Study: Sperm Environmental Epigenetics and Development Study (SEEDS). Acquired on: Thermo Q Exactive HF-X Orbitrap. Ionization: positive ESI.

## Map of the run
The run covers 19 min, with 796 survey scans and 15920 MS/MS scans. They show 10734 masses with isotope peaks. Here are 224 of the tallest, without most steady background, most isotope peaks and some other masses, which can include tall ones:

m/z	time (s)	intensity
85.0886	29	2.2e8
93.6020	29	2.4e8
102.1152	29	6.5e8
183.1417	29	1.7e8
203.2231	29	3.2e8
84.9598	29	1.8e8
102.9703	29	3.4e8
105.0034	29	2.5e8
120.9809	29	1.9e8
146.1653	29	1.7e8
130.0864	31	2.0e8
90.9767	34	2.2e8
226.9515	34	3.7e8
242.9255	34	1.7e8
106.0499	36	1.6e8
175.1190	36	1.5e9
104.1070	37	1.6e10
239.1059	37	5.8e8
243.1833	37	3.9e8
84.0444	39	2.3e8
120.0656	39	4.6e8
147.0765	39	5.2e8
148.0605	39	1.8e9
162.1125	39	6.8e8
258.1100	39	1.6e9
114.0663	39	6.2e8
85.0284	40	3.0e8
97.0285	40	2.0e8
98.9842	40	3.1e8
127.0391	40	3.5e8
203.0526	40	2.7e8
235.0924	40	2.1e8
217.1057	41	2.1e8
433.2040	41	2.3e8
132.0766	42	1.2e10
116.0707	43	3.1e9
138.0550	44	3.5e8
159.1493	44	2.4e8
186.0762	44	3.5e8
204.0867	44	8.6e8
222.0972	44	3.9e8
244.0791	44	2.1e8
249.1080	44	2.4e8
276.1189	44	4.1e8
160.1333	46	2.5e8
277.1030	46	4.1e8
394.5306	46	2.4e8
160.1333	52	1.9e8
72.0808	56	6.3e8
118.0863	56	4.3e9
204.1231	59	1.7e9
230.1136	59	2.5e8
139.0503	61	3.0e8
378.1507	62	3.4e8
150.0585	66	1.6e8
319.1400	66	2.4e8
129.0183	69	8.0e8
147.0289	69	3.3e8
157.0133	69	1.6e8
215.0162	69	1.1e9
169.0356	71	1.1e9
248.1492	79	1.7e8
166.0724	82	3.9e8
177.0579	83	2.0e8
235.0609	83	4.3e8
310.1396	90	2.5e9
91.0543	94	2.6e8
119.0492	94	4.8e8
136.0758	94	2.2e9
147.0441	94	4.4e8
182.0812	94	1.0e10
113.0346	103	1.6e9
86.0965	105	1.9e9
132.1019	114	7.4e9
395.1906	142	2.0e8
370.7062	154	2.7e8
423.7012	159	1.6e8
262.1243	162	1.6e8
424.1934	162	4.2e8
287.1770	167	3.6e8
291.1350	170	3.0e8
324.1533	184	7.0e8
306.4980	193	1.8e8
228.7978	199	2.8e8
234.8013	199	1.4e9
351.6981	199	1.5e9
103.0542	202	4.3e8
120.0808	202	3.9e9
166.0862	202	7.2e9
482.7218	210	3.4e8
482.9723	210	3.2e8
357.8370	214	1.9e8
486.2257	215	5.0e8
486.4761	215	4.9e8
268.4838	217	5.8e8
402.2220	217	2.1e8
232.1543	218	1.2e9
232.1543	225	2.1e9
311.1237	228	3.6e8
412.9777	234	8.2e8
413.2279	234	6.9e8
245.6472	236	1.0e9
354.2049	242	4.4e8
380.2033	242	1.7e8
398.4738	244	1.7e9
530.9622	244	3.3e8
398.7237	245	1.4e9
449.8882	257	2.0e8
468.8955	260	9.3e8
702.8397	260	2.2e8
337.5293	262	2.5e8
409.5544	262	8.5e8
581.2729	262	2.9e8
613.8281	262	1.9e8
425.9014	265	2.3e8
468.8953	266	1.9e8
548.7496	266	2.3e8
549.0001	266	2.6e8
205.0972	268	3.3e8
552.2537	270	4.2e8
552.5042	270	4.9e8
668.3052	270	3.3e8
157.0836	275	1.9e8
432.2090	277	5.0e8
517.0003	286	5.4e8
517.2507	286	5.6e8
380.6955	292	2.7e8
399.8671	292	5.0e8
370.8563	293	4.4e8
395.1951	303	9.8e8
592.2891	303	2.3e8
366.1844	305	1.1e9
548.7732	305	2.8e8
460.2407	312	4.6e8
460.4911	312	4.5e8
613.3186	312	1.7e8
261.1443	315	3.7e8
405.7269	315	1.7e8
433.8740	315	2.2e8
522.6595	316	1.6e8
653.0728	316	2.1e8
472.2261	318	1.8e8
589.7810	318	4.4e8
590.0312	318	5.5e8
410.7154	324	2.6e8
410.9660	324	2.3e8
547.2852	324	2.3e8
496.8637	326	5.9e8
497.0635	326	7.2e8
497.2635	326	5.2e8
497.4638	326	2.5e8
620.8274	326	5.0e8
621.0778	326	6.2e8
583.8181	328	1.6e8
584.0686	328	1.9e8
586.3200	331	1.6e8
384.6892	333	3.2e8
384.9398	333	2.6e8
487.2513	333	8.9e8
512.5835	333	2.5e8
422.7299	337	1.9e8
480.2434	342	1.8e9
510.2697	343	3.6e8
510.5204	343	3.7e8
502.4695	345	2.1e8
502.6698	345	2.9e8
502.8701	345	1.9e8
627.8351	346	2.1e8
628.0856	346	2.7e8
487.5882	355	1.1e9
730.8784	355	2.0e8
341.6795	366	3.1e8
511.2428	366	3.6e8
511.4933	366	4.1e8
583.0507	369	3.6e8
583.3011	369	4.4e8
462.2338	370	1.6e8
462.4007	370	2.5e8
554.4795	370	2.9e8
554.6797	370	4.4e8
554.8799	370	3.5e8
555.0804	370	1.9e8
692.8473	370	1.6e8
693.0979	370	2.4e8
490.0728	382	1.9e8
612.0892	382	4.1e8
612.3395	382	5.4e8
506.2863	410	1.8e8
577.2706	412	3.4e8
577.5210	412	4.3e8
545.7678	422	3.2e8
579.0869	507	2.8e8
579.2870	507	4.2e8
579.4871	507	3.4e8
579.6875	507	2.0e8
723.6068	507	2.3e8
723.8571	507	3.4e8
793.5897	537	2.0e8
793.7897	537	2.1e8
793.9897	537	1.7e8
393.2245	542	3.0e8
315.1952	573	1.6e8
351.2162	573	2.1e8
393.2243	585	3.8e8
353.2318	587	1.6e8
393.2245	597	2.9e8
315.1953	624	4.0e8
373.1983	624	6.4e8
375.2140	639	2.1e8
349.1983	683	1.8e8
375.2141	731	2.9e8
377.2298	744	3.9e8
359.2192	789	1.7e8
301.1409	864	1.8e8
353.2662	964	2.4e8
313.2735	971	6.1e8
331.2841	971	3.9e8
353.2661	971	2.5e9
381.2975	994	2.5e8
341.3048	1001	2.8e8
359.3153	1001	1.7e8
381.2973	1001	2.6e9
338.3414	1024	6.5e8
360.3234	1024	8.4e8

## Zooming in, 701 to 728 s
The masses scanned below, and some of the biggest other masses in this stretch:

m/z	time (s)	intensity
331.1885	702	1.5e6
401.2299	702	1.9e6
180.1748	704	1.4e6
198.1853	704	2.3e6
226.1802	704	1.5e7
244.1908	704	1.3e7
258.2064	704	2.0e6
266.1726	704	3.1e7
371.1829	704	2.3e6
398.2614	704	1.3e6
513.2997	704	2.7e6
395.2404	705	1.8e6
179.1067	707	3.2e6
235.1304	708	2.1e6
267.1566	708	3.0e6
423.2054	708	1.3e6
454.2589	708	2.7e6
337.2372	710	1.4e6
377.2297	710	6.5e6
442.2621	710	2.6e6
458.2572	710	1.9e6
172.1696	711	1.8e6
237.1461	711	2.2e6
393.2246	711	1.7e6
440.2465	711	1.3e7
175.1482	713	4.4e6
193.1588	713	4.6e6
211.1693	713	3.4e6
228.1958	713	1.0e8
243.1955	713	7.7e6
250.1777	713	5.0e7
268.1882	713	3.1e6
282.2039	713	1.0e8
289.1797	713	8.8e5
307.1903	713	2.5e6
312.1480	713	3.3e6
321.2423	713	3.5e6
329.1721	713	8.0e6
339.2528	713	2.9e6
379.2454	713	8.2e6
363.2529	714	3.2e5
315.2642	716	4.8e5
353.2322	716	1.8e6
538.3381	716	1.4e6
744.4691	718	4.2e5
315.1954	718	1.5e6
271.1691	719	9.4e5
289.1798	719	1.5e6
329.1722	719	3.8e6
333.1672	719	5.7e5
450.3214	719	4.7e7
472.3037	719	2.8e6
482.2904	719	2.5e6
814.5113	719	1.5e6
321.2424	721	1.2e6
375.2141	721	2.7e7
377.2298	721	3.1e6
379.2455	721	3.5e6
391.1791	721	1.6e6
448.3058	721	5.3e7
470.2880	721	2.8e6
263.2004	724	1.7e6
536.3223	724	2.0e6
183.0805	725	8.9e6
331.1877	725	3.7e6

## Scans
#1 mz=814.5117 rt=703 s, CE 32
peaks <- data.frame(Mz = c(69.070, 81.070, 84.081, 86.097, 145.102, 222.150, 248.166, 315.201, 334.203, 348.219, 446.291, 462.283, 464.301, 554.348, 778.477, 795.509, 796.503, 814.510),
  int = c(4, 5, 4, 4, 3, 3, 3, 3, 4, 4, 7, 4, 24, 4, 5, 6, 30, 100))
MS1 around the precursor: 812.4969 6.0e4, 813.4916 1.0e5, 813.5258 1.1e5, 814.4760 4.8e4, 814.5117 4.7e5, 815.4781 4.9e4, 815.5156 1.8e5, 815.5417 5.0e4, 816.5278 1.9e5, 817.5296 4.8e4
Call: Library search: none. Formula: undetermined. Mass differences fit H2O to 796.503. Small ions: 86.097 C5H12N+, 84.081 C5H10N+, 81.070 C6H9+, 69.070 C5H9+.

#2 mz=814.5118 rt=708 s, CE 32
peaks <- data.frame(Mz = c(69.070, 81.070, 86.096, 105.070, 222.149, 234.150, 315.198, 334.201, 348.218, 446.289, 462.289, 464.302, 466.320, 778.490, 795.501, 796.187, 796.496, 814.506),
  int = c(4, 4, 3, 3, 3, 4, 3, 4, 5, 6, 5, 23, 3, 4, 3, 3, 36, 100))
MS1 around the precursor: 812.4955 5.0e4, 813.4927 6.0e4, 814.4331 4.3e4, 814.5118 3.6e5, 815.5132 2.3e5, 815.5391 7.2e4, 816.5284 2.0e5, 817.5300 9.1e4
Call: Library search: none. Formula: undetermined. Mass differences fit 2 H2O to 778.490. Small ions: 105.070 C8H9+, 86.096 C5H12N+, 81.070 C6H9+, 69.070 C5H9+.

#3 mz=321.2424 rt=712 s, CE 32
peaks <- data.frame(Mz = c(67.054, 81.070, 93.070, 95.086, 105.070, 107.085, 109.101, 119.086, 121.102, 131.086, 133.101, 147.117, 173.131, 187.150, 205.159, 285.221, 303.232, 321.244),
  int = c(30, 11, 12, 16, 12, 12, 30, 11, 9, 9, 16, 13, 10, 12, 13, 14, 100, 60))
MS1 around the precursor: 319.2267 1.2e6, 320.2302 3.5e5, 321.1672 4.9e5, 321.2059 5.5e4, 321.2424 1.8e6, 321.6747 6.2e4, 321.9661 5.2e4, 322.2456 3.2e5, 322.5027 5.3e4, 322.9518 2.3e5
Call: Composition C20H33O3+; not identified further. (p = 1.00).
Assigned peaks: 321.244 C20H33O3+ precursor; 303.232 C20H31O2+ loss of H2O; 285.221 C20H29O+ loss of 2 H2O; 205.159 C14H21O+; 147.117 C11H15+; 133.101 C10H13+; 131.086 C10H11+; 121.102 C9H13+; 119.086 C9H11+; 109.101 C8H13+; 107.085 C8H11+; 105.070 C8H9+; 95.086 C7H11+; 93.070 C7H9+; 81.070 C6H9+; 67.054 C5H7+

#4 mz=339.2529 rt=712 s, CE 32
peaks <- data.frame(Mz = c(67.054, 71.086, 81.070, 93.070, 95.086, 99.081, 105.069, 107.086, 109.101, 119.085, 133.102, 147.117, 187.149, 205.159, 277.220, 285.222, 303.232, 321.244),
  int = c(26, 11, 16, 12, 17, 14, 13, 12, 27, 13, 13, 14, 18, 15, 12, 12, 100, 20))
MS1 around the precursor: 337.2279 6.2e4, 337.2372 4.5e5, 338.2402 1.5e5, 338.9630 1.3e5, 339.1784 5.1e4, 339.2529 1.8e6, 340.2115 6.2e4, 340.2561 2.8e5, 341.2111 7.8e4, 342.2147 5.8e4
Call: Composition C20H35O4+; not identified further. (p = 1.00).
Assigned peaks: 321.244 C20H33O3+ loss of H2O; 303.232 C20H31O2+ loss of 2 H2O; 285.222 C20H29O+ loss of 3 H2O; 205.159 C14H21O+; 147.117 C11H15+; 133.102 C10H13+; 119.085 C9H11+; 109.101 C8H13+; 107.086 C8H11+; 105.069 C8H9+; 99.081 C6H11O+; 95.086 C7H11+; 93.070 C7H9+; 81.070 C6H9+; 71.086 C5H11+; 67.054 C5H7+

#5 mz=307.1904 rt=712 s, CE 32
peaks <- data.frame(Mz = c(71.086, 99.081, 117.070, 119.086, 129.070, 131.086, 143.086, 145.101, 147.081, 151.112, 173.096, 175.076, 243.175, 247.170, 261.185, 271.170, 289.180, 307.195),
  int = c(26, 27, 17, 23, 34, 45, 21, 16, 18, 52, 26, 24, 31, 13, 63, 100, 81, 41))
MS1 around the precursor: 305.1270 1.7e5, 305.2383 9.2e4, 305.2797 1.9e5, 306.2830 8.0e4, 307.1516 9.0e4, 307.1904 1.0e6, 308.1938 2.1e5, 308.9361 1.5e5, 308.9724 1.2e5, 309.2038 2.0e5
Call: Composition C18H27O4+; not identified further. (p = 1.00).
Assigned peaks: 289.180 C18H25O3+ loss of H2O; 271.170 C18H23O2+ loss of 2 H2O; 261.185 C17H25O2+ loss of CH2O2; 247.170 C16H23O2+ loss of C2H4O2; 243.175 C17H23O+ loss of CH2O2 + H2O; 175.076 C11H11O2+; 173.096 C12H13O+; 151.112 C10H15O+; 147.081 C10H11O+; 145.101 C11H13+; 143.086 C11H11+; 131.086 C10H11+; 129.070 C10H9+; 119.086 C9H11+; 117.070 C9H9+; 99.081 C6H11O+; 71.086 C5H11+
Structure candidates for C18H28O5 [M+H-H2O]+, most likely first: CCCCCC(=O)CCC1C(=O)CC(O)C1CC=CCC(=O)O 14%; none of these 86%

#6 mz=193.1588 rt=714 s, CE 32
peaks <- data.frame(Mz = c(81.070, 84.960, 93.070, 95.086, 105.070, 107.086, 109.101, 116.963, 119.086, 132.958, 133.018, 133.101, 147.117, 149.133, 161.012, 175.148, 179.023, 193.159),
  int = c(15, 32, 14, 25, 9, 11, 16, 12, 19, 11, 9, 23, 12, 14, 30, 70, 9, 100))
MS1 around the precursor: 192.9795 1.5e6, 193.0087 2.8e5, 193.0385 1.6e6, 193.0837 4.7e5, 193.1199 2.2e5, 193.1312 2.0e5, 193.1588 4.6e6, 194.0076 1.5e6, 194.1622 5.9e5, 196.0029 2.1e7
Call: Composition C13H21O+; not identified further. May be an in-source fragment. (p = 0.94).
Assigned peaks: 193.159 C13H21O+ precursor; 175.148 C13H19+ loss of H2O; 149.133 C11H17+ loss of C2H4O; 147.117 C11H15+ loss of C2H6O; 133.101 C10H13+ loss of C3H8O; 119.086 C9H11+ loss of C4H10O; 109.101 C8H13+ loss of C5H8O; 107.086 C8H11+ loss of C5H10O; 105.070 C8H9+ loss of C5H12O; 95.086 C7H11+ loss of C6H10O; 93.070 C7H9+; 81.070 C6H9+

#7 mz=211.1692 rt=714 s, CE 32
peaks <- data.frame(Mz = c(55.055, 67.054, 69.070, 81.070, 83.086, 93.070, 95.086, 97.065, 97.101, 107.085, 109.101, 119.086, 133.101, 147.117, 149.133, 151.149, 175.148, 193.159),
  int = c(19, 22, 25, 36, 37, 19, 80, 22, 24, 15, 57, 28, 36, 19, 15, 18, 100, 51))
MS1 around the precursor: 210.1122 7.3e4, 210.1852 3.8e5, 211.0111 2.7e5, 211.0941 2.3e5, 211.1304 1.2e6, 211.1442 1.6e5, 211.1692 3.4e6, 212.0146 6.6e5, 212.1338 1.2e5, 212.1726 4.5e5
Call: Composition C13H23O2+; not identified further. (p = 1.00).
Assigned peaks: 193.159 C13H21O+ loss of H2O; 175.148 C13H19+ loss of 2 H2O; 151.149 C11H19+ loss of C2H4O2; 149.133 C11H17+ loss of C2H6O2; 147.117 C11H15+; 133.101 C10H13+; 109.101 C8H13+; 107.085 C8H11+; 97.101 C7H13+; 97.065 C6H9O+; 95.086 C7H11+; 93.070 C7H9+; 83.086 C6H11+; 81.070 C6H9+; 69.070 C5H9+; 67.054 C5H7+; 55.055 C4H7+

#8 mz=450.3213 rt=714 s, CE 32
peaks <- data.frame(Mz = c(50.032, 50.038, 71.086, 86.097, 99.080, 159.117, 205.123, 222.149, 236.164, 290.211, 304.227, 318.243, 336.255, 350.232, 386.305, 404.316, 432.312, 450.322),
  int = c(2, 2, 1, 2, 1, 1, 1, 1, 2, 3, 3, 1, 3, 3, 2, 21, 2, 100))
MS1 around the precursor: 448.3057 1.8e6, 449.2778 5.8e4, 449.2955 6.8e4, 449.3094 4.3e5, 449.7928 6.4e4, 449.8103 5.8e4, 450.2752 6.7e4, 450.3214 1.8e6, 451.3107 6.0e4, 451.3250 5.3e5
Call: Composition C26H44NO5+; not identified further. (p = 0.98).
Assigned peaks: 450.322 C26H44NO5+ precursor; 432.312 C26H42NO4+ loss of H2O; 404.316 C25H42NO3+ loss of CH2O2; 386.305 C25H40NO2+ loss of CH2O2 + H2O; 350.232 C20H32NO4+; 318.243 C20H32NO2+; 304.227 C19H30NO2+; 290.211 C18H28NO2+; 236.164 C14H22NO2+; 222.149 C13H20NO2+; 205.123 C13H17O2+; 159.117 C12H15+; 99.080 C6H11O+; 86.097 C5H12N+; 71.086 C5H11+

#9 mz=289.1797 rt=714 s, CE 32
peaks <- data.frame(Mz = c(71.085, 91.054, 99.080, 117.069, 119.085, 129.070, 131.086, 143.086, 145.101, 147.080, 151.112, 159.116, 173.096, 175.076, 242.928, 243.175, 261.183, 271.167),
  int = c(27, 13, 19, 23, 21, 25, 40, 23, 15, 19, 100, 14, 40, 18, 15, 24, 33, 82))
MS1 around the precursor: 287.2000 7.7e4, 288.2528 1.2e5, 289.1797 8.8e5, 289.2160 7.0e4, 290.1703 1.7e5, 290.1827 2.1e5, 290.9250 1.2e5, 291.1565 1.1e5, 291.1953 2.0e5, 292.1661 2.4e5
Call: Appears at about the same time as scan 5, and the two masses fit one molecule, C18H26O4, as [M+H]+ there and [M+H-H2O]+ here. So this ion is probably C18H25O3+.
Assigned peaks: 243.175 C17H23O+ loss of CH2O2; 175.076 C11H11O2+; 173.096 C12H13O+; 159.116 C12H15+; 151.112 C10H15O+; 147.080 C10H11O+; 145.101 C11H13+; 143.086 C11H11+; 131.086 C10H11+; 129.070 C10H9+; 119.085 C9H11+; 117.069 C9H9+; 99.080 C6H11O+; 91.054 C7H7+; 71.085 C5H11+

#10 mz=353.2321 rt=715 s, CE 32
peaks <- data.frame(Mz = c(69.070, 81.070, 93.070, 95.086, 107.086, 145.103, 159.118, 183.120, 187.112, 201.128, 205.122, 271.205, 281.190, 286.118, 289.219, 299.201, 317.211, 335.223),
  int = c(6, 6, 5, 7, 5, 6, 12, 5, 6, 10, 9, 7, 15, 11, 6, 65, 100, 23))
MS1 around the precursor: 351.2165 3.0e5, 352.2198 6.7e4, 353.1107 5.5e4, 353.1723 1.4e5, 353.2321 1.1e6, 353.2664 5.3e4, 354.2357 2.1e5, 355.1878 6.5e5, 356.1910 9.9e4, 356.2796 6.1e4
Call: Ion C20H33O5+, likely [M+H]+ of C20H32O5; structure open. (p = 0.73).
Assigned peaks: 317.211 C20H29O3+ loss of 2 H2O; 299.201 C20H27O2+ loss of 3 H2O; 281.190 C20H25O+; 271.205 C19H27O+; 205.122 C13H17O2+; 187.112 C13H15O+; 107.086 C8H11+; 95.086 C7H11+; 93.070 C7H9+; 81.070 C6H9+; 69.070 C5H9+
Structure candidates for C20H32O5 [M+H]+, most likely first: 15-keto Prostaglandin E1, CCCCCC(=O)C=CC1C(O)CC(=O)C1CCCCCCC(=O)O 15%; 20-hydroxy prostaglandin A1, O=C(O)CCCCCCC1C(=O)C=CC1C=CC(O)CCCCCO 8%; none of these 77%

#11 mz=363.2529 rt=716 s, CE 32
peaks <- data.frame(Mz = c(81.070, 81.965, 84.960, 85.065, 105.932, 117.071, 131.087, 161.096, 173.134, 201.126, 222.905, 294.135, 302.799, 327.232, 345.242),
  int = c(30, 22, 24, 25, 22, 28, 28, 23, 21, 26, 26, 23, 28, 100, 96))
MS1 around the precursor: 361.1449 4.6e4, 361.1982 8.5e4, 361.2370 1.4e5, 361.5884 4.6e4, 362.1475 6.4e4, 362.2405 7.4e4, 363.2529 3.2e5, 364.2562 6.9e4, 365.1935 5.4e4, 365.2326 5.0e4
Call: Composition C22H35O4+; not identified further. (p = 0.98).
Assigned peaks: 345.242 C22H33O3+ loss of H2O; 327.232 C22H31O2+ loss of 2 H2O; 161.096 C11H13O+; 117.071 C9H9+; 85.065 C5H9O+; 81.070 C6H9+

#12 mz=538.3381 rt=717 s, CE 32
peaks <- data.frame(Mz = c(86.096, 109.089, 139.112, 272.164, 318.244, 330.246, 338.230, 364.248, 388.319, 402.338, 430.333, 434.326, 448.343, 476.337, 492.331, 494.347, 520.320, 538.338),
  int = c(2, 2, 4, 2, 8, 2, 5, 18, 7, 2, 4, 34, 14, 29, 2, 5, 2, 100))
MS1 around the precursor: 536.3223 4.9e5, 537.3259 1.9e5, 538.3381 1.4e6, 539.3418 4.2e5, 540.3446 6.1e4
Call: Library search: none. Candidate ion formulas, none certain: C29H48NO8+, score 0.90. If C29H48NO8+: assigned product ions: 494.347 C28H48NO6+, 492.331 C28H46NO6+, 476.337 C28H46NO5+, 448.343 C27H46NO4+, 434.326 C26H44NO4+, 430.333 C27H44NO3+, 402.338 C26H44NO2+, 364.248 C21H34NO4+, 318.244 C20H32NO2+, 272.164 C17H22NO2+, 139.112 C9H15O+, 86.096 C5H12N+.

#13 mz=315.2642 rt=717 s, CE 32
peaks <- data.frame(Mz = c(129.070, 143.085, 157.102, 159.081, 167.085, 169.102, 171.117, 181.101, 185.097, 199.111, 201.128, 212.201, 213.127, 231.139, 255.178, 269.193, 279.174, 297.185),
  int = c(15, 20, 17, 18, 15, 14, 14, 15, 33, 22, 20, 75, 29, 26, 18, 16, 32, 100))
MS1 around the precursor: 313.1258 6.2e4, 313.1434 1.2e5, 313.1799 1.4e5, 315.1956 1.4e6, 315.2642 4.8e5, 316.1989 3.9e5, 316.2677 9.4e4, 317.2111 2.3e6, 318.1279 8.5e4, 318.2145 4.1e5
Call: Composition C17H35N2O3+; not identified further. This scan alone may not settle the call. The spectrum may be mixed.

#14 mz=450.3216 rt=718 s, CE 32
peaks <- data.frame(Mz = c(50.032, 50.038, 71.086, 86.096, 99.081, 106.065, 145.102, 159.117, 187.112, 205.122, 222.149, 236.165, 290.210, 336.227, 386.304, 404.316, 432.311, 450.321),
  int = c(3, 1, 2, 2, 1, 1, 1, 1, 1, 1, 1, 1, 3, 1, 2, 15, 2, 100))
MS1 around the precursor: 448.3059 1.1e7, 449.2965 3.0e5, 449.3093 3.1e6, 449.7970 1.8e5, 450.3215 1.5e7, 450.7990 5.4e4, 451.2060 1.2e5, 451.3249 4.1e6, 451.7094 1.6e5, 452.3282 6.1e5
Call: Composition C26H44NO5+; not identified further. (p = 0.98).
Assigned peaks: 450.321 C26H44NO5+ precursor; 432.311 C26H42NO4+ loss of H2O; 404.316 C25H42NO3+ loss of CH2O2; 236.165 C14H22NO2+; 222.149 C13H20NO2+; 205.122 C13H17O2+; 187.112 C13H15O+; 159.117 C12H15+; 145.102 C11H13+; 106.065 C7H8N+; 99.081 C6H11O+; 86.096 C5H12N+; 71.086 C5H11+

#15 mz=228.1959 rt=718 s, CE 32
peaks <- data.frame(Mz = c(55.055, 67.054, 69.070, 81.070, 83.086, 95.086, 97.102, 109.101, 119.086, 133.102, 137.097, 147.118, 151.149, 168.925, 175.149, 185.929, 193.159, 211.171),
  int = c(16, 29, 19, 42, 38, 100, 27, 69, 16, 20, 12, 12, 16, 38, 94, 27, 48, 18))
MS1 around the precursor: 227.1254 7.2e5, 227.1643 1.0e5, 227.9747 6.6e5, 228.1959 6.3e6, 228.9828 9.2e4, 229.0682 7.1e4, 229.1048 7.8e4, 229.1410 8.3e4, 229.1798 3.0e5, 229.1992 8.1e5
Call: Elutes with scan 7, and the two masses fit one molecule, C13H22O2, as [M+H]+ there and [M+NH4]+ here. That would make the ion C13H26NO2+.
Assigned peaks: 193.159 C13H21O+ loss of H2O + NH3; 175.149 C13H19+ loss of 2 H2O + NH3; 151.149 C11H19+ loss of C2H7NO2; 147.118 C11H15+; 133.102 C10H13+; 119.086 C9H11+; 109.101 C8H13+; 97.102 C7H13+; 95.086 C7H11+; 83.086 C6H11+; 81.070 C6H9+; 69.070 C5H9+; 67.054 C5H7+; 55.055 C4H7+

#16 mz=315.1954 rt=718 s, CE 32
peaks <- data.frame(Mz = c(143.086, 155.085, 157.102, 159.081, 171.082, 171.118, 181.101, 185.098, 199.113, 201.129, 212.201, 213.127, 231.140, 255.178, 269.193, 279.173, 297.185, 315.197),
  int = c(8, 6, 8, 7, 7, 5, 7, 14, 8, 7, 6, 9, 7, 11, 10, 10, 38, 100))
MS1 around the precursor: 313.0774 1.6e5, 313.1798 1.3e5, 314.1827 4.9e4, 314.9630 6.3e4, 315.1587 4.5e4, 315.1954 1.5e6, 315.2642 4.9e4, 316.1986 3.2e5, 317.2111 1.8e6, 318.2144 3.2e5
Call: Composition C20H27O3+; not identified further. This scan alone may not settle the call. (p = 0.98).
Assigned peaks: 315.197 C20H27O3+ precursor; 297.185 C20H25O2+ loss of H2O; 213.127 C15H17O+; 181.101 C14H13+; 171.082 C12H11O+; 159.081 C11H11O+; 157.102 C12H13+; 155.085 C12H11+; 143.086 C11H11+

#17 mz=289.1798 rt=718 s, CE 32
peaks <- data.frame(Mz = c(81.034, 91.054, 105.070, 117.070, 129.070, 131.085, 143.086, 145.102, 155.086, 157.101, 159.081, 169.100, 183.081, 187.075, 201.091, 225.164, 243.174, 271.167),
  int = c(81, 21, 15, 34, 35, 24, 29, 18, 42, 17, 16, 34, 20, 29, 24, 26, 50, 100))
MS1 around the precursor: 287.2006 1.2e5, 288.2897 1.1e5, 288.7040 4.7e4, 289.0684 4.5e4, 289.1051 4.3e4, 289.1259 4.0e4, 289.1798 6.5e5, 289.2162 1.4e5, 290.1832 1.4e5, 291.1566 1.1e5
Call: Composition C18H25O3+; not identified further. (p = 0.99).
Assigned peaks: 243.174 C17H23O+ loss of CH2O2; 225.164 C17H21+ loss of CH2O2 + H2O; 201.091 C13H13O2+ loss of C5H12O; 187.075 C12H11O2+; 159.081 C11H11O+; 157.101 C12H13+; 155.086 C12H11+; 145.102 C11H13+; 143.086 C11H11+; 131.085 C10H11+; 129.070 C10H9+; 117.070 C9H9+; 105.070 C8H9+; 91.054 C7H7+; 81.034 C5H5O+

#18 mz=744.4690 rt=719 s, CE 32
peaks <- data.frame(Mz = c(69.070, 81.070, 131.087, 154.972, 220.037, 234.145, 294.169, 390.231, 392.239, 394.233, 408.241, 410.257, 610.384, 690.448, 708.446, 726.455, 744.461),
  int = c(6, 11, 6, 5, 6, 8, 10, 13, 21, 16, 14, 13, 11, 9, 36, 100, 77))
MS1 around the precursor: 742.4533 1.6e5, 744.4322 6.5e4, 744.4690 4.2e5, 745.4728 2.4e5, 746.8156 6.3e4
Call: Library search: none. Formula: undetermined. Small ions: 81.070 C6H9+, 69.070 C5H9+.

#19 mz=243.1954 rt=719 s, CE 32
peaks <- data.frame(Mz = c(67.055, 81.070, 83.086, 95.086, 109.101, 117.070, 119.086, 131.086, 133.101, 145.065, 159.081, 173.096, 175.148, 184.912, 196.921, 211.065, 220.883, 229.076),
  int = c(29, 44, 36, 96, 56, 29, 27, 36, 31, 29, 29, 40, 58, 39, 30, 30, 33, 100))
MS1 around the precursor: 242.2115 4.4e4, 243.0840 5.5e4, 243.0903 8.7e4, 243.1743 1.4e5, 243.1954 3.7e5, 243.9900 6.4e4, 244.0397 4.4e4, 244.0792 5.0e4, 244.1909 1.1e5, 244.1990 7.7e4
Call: Ion formula probably C14H27O3+. (p = 0.63).
Assigned peaks: 175.148 C13H19+; 133.101 C10H13+; 131.086 C10H11+; 119.086 C9H11+; 117.070 C9H9+; 109.101 C8H13+; 95.086 C7H11+; 83.086 C6H11+; 81.070 C6H9+; 67.055 C5H7+

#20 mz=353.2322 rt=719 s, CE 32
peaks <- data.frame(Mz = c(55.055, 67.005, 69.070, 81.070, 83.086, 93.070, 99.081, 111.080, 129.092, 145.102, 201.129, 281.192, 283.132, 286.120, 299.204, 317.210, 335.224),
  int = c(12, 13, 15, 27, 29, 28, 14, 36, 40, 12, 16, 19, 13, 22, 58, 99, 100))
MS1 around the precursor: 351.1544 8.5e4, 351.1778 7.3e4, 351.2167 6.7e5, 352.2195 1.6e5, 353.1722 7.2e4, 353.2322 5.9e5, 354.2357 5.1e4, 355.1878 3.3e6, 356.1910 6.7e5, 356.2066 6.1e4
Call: Composition C20H33O5+; not identified further.

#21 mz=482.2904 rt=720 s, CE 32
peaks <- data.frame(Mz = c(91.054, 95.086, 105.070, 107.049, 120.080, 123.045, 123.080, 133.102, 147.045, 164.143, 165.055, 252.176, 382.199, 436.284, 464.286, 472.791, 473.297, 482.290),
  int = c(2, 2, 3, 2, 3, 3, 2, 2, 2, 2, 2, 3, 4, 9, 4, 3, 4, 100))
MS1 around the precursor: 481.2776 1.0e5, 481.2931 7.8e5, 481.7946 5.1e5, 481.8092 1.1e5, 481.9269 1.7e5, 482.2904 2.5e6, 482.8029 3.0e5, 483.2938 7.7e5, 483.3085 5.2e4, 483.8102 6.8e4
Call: Composition C29H40NO5+; not identified further. (p = 0.95).
Assigned peaks: 482.290 C29H40NO5+ precursor; 436.284 C28H38NO3+ loss of CH2O2; 252.176 C18H22N+; 165.055 C9H9O3+; 164.143 C11H18N+; 147.045 C9H7O2+; 133.102 C10H13+; 123.080 C8H11O+; 123.045 C7H7O2+; 120.080 C8H10N+; 107.049 C7H7O+; 105.070 C8H9+; 95.086 C7H11+; 91.054 C7H7+

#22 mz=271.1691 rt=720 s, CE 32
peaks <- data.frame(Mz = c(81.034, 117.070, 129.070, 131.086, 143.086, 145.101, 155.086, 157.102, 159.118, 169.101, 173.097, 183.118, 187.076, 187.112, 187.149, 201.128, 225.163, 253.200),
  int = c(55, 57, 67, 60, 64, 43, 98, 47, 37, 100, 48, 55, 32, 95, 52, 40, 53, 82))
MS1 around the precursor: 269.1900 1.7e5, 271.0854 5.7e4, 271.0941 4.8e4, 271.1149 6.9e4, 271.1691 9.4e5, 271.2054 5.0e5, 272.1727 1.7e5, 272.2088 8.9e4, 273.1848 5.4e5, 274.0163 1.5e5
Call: Composition C18H23O2+; not identified further. (p = 0.99).
Assigned peaks: 225.163 C17H21+ loss of CH2O2; 201.128 C14H17O+ loss of C4H6O; 187.112 C13H15O+ loss of C5H8O; 187.076 C12H11O2+ loss of C6H12; 183.118 C14H15+ loss of C4H8O2; 173.097 C12H13O+ loss of C6H10O; 169.101 C13H13+; 157.102 C12H13+; 155.086 C12H11+; 145.101 C11H13+; 143.086 C11H11+; 131.086 C10H11+; 129.070 C10H9+; 117.070 C9H9+; 81.034 C5H5O+

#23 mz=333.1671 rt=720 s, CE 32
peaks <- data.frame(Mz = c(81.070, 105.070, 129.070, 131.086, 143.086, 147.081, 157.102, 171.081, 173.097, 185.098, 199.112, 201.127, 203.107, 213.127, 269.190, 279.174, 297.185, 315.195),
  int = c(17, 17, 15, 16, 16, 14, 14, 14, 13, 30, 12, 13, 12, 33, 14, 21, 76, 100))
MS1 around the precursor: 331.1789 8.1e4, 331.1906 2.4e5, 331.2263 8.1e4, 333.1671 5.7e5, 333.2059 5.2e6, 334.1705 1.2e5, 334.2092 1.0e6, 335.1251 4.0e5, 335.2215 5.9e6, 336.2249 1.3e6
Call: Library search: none. Formula: undetermined. Small ions: 143.086 C11H11+, 131.086 C10H11+, 129.070 C10H9+, 105.070 C8H9+, 81.070 C6H9+. The spectrum may be mixed.

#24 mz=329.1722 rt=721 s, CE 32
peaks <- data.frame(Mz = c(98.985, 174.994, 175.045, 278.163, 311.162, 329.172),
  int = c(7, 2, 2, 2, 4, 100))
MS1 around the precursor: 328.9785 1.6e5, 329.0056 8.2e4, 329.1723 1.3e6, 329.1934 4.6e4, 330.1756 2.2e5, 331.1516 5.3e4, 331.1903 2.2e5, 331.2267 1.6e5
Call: Ion formula probably C18H26NaO4+. This scan alone may not settle the call. (p = 0.79).
Assigned peaks: 329.172 C18H26NaO4+ precursor; 311.162 C18H24NaO3+ loss of H2O

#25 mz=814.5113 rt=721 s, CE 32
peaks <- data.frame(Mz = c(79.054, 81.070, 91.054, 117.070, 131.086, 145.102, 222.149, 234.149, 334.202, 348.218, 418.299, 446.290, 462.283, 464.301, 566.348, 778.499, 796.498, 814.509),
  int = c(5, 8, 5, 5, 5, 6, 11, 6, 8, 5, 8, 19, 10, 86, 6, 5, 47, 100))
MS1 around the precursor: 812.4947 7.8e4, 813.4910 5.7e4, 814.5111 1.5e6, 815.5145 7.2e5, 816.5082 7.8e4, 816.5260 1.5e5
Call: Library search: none. Formula: undetermined. Small ions: 145.102 C11H13+, 117.070 C9H9+, 91.054 C7H7+, 81.070 C6H9+, 79.054 C6H7+.

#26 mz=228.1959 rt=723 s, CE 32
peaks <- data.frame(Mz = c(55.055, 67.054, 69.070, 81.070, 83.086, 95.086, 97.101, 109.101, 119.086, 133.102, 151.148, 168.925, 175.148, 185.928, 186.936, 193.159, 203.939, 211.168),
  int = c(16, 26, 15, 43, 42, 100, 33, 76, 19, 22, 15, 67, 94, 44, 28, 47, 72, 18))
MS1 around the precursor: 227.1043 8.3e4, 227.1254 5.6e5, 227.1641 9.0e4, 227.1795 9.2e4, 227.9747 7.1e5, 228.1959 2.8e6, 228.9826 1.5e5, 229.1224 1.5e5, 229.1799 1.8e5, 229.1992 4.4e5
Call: Comes out with scan 7, and the two masses fit one molecule, C13H22O2, as [M+H]+ there and [M+NH4]+ here. So this ion is probably C13H26NO2+.
Assigned peaks: 193.159 C13H21O+ loss of H2O + NH3; 175.148 C13H19+ loss of 2 H2O + NH3; 151.148 C11H19+ loss of C2H7NO2; 133.102 C10H13+; 119.086 C9H11+; 109.101 C8H13+; 97.101 C7H13+; 95.086 C7H11+; 83.086 C6H11+; 81.070 C6H9+; 69.070 C5H9+; 67.054 C5H7+; 55.055 C4H7+

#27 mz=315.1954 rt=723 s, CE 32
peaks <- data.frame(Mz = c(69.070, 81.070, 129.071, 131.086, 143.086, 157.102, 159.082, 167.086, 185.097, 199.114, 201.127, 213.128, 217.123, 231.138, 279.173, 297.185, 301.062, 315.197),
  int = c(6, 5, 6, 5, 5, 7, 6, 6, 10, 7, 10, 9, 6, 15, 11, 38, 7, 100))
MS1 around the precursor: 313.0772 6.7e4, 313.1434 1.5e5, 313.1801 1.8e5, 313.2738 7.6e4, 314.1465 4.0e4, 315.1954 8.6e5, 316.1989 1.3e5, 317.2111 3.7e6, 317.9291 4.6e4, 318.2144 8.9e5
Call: Composition C20H27O3+; not identified further. (p = 1.00).
Assigned peaks: 315.197 C20H27O3+ precursor; 297.185 C20H25O2+ loss of H2O; 231.138 C15H19O2+ loss of C5H8O; 217.123 C14H17O2+ loss of C6H10O; 213.128 C15H17O+; 201.127 C14H17O+; 185.097 C13H13O+; 167.086 C13H11+; 159.082 C11H11O+; 157.102 C12H13+; 143.086 C11H11+; 131.086 C10H11+; 129.071 C10H9+; 81.070 C6H9+; 69.070 C5H9+

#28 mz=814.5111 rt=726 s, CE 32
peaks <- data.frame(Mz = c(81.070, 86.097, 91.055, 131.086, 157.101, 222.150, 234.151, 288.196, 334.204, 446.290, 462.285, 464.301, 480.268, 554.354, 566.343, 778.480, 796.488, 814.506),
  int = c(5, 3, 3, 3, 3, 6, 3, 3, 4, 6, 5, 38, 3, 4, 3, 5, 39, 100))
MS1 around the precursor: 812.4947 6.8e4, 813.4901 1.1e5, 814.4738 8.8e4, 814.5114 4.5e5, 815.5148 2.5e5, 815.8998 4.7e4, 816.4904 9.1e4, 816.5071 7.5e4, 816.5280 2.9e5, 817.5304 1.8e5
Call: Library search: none. Formula: undetermined. Small ions: 157.101 C12H13+, 131.086 C10H11+, 91.055 C7H7+, 86.097 C5H12N+, 81.070 C6H9+.

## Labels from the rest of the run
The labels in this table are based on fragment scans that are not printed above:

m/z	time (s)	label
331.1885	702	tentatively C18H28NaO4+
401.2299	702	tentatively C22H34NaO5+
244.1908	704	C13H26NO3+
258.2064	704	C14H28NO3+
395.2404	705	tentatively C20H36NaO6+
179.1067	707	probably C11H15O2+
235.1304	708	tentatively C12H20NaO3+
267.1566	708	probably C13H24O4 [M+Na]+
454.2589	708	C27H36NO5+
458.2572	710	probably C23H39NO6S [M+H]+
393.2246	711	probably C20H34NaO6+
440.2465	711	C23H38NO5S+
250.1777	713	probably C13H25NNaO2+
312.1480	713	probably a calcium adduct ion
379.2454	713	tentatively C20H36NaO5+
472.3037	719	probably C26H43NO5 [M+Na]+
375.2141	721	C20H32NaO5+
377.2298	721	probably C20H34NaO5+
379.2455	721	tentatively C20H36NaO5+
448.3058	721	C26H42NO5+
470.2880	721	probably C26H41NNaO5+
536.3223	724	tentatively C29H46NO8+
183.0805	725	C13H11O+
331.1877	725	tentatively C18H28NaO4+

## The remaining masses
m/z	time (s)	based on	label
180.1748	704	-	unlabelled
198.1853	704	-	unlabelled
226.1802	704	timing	probably [M+H-H2O]+ of the molecule that gives 244.1908 (C13H25NO3)
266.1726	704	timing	probably [M+Na]+ of the molecule that gives 244.1908 (C13H25NO3)
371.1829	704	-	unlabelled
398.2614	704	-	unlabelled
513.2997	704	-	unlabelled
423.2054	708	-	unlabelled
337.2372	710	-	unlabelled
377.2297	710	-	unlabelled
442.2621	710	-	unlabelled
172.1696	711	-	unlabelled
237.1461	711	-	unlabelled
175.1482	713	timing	probably [M+H-2H2O]+ of the molecule that gives 228.1958 (C13H22O2)
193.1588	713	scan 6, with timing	probably [M+H-H2O]+ of the molecule that gives 228.1958 (C13H22O2)
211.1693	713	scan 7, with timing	probably [M+H]+ of the molecule that gives 228.1958 (C13H22O2)
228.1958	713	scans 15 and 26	C13H26NO2+, which with 211.1693, 193.1588 and 175.1482 fits [M+NH4]+ of C13H22O2
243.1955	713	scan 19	tentatively C14H27O3+
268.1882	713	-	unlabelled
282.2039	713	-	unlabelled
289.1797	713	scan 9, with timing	probably [M+H-H2O]+ of the molecule that gives 307.1903 (C18H26O4)
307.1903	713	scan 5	C18H27O4+, which with 329.1721 and 289.1797 fits [M+H]+ of C18H26O4
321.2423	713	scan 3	C20H33O3+
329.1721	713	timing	probably [M+Na]+ of the molecule that gives 307.1903 (C18H26O4)
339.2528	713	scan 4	C20H35O4+
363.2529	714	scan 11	C22H35O4+
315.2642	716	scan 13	probably C17H35N2O3+ (the spectrum may be mixed)
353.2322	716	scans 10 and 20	probably C20H32O5 [M+H]+
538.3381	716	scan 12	unlabelled
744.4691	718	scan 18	unlabelled
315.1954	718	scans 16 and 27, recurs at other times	probably C20H27O3+ (perhaps background, or a peak's tail)
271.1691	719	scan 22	C18H23O2+
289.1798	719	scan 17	C18H25O3+
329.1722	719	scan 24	tentatively C18H26NaO4+
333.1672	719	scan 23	unlabelled
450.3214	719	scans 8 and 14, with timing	probably [M+H]+ of the molecule that gives 472.3037 (C26H43NO5)
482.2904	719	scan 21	C29H40NO5+
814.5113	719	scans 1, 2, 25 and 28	unlabelled
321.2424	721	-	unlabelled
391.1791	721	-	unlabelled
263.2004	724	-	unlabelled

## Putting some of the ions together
- At 704 s, 3 masses probably come from one molecule, C13H25NO3: 244.1908 [M+H]+, 266.1726 [M+Na]+ and 226.1802 [M+H-H2O]+.
- At 713 s, 4 masses probably come from one molecule, C13H22O2: 228.1958 [M+NH4]+, 211.1693 [M+H]+, 193.1588 [M+H-H2O]+ and 175.1482 [M+H-2H2O]+.
- At 713 s, 3 masses probably come from one molecule, C18H26O4: 307.1903 [M+H]+, 329.1721 [M+Na]+ and 289.1797 [M+H-H2O]+.
- At 719 s, 2 masses probably come from one molecule, C26H43NO5: 472.3037 [M+Na]+ and 450.3214 [M+H]+.